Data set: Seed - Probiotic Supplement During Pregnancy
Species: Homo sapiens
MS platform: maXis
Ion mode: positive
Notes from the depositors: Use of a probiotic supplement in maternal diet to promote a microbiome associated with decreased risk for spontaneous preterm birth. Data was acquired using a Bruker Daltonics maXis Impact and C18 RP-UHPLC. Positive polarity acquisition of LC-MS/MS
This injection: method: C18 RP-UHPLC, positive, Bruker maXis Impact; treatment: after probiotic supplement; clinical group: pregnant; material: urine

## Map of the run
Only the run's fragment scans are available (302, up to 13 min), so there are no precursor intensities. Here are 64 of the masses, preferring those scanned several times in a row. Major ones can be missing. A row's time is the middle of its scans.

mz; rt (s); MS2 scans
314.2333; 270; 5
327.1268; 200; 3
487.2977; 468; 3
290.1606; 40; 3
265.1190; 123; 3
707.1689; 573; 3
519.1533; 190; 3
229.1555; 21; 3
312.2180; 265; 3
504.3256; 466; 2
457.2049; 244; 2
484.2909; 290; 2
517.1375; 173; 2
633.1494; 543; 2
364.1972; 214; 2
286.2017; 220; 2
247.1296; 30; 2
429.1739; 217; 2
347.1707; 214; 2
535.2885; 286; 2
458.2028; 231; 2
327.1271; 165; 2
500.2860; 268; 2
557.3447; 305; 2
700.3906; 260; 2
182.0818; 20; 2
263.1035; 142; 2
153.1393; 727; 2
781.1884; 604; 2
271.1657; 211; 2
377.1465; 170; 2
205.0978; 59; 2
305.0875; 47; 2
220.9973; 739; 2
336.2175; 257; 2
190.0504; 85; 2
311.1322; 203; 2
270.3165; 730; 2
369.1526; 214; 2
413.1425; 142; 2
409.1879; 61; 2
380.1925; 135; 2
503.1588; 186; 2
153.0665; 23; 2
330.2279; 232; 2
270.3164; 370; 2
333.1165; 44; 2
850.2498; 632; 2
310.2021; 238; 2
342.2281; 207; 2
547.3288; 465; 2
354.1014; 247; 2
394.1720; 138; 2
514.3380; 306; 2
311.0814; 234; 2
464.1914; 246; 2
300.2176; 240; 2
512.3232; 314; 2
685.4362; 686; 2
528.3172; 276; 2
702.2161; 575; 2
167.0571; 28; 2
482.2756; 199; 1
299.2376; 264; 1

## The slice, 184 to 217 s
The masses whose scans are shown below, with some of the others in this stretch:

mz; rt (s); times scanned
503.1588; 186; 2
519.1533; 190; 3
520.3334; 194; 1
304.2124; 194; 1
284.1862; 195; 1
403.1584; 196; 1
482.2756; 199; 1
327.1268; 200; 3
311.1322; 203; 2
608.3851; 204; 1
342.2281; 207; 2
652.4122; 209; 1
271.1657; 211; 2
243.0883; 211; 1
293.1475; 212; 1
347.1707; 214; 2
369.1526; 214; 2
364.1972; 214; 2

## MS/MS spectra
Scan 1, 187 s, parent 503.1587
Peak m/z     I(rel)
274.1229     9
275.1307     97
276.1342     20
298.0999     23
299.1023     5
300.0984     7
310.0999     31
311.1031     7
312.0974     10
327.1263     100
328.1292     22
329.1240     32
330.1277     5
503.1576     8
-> Tentatively O=C(O)C1OC(Oc2cnc3c(c2)CCc2cc(Cl)ccc2C3=C2CCNCC2)C(O)C(O)C1O or a related isomer (C25H27ClN2O7, [M+H]+). Estimated probability 0.54.
Peaks: 503.1576 = C25H28ClN2O7+ precursor; 327.1263 = C19H20ClN2O+ (loss of C6H8O6); 310.0999 = C19H17ClNO+ (loss of C6H11NO6); 298.0999 = C18H17ClNO+; 275.1307 = C16H20ClN2+; 274.1229 = C19H16NO+

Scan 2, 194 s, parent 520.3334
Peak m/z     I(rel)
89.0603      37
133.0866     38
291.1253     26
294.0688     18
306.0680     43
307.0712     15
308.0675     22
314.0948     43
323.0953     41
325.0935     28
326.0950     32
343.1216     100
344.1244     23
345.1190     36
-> Ion formula C22H50NO12+; adduct and structure open. A better scan would help confirm this. Some main peaks are unassigned, so the spectrum may be mixed.

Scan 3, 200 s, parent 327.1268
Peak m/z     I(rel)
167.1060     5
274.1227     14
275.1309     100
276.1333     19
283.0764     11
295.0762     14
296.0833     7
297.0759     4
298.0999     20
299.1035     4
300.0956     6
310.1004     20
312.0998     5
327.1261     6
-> Ion C19H20ClN2O+, likely [M+H]+ of C19H19ClN2O; structure open.

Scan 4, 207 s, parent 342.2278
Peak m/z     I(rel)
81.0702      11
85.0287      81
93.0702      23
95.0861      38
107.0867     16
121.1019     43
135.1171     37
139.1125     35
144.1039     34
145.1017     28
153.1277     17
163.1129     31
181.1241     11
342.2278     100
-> Ion formula C18H32NO5+; adduct and structure open. Estimated probability 1.00.
Peaks: 342.2278 = C18H32NO5+ precursor; 163.1129 = C11H15O+ (loss of C7H17NO4); 153.1277 = C10H17O+ (loss of C8H15NO4); 145.1017 = C11H13+; 139.1125 = C9H15O+; 135.1171 = C10H15+; 121.1019 = C9H13+; 107.0867 = C8H11+; 95.0861 = C7H11+; 93.0702 = C7H9+; 85.0287 = C4H5O2+; 81.0702 = C6H9+

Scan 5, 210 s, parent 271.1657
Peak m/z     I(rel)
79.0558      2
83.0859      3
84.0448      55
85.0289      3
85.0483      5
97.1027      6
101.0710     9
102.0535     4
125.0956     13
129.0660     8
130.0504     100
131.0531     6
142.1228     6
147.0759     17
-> Ion C13H23N2O4+, likely [M+H]+ of C13H22N2O4; structure open. Estimated probability 0.94. Class: Carboxylic acids and derivatives.
Peaks: 142.1228 = C8H16NO+ (loss of C5H7NO3); 130.0504 = C5H8NO3+ (loss of C8H15NO); 129.0660 = C5H9N2O2+ (loss of C8H14O2); 125.0956 = C8H13O+ (loss of C5H10N2O3); 101.0710 = C4H9N2O+ (loss of C9H14O3); 84.0448 = C4H6NO+ (loss of C9H17NO3)

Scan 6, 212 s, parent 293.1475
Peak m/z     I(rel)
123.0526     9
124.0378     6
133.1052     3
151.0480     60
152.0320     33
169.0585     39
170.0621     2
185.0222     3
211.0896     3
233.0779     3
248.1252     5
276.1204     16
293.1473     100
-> Comes out with scan 5, and the two masses fit one molecule, C13H22N2O4, as [M+H]+ there and [M+Na]+ here. A weak lead: FA 8:1 amide of glutamine, C13H22N2O4, [M+Na]+. Estimated probability 0.57.
Peaks: 293.1473 = C13H22N2NaO4+ precursor; 276.1204 = C13H19NNaO4+ (loss of NH3); 169.0585 = C5H10N2NaO3+ (loss of C8H12O); 152.0320 = C5H7NNaO3+ (loss of C8H15NO); 151.0480 = C5H8N2NaO2+ (loss of C8H14O2); 124.0378 = C4H7NNaO2+ (loss of C9H15NO2); 123.0526 = C4H8N2NaO+ (loss of C9H14O3)

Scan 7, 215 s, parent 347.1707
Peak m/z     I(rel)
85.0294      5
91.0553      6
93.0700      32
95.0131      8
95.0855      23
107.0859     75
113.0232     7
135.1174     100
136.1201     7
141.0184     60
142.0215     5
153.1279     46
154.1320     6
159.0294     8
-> Ion C16H27O8+, likely [M+H]+ of C16H26O8; structure open. Estimated probability 0.86.
Peaks: 159.0294 = C6H7O5+ (loss of C10H20O3); 153.1279 = C10H17O+ (loss of C6H10O7); 141.0184 = C6H5O4+; 135.1174 = C10H15+; 113.0232 = C5H5O3+; 107.0859 = C8H11+; 95.0855 = C7H11+; 95.0131 = C5H3O2+; 93.0700 = C7H9+; 91.0553 = C7H7+; 85.0294 = C4H5O2+

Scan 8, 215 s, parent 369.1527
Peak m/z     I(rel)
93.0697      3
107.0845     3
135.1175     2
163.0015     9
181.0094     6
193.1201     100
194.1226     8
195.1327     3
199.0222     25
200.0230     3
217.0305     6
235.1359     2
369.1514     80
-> Appears at about the same time as scan 7, and together they fit one molecule, C16H26O8, as [M+H]+ there and [M+Na]+ here. That would make the ion C16H26NaO8+.
Peaks: 369.1514 = C16H26NaO8+ precursor; 199.0222 = C6H8NaO6+ (loss of C10H18O2); 193.1201 = C10H18NaO2+ (loss of C6H8O6); 163.0015 = C6H4NaO4+

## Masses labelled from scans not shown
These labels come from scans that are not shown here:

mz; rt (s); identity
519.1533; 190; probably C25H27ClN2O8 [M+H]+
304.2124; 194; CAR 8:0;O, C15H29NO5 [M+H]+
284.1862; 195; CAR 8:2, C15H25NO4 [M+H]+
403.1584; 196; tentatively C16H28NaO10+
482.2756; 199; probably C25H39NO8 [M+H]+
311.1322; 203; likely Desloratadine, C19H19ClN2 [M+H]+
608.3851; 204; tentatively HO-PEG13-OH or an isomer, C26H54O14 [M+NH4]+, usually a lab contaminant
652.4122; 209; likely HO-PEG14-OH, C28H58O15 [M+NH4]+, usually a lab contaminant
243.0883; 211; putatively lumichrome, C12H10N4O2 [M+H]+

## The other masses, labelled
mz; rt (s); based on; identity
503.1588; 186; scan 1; tentatively O=C(O)C1OC(Oc2cnc3c(c2)CCc2cc(Cl)ccc2C3=C2CCNCC2)C(O)C(O)C1O or an isomer, C25H27ClN2O7 [M+H]+
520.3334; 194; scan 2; probably C22H50NO12+ (the spectrum may be mixed)
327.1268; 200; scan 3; probably C19H19ClN2O [M+H]+
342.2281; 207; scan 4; C18H32NO5+
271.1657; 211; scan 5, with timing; probably [M+H]+ of the molecule that gives 293.1475 (tentatively FA 8:1 amide of glutamine)
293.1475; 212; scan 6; tentatively FA 8:1 amide of glutamine, C13H22N2O4 [M+Na]+
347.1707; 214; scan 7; probably C16H26O8 [M+H]+
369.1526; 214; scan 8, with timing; probably [M+Na]+ of the molecule that gives 347.1707 (C16H26O8)
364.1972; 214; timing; probably [M+NH4]+ of the molecule that gives 347.1707 (C16H26O8)

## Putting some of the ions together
- At 212 s, 2 masses probably come from one molecule, tentatively FA 8:1 amide of glutamine (C13H22N2O4): 293.1475 [M+Na]+ and 271.1657 [M+H]+.
- At 214 s, 3 masses probably come from one molecule, C16H26O8: 347.1707 [M+H]+, 369.1526 [M+Na]+ and 364.1972 [M+NH4]+.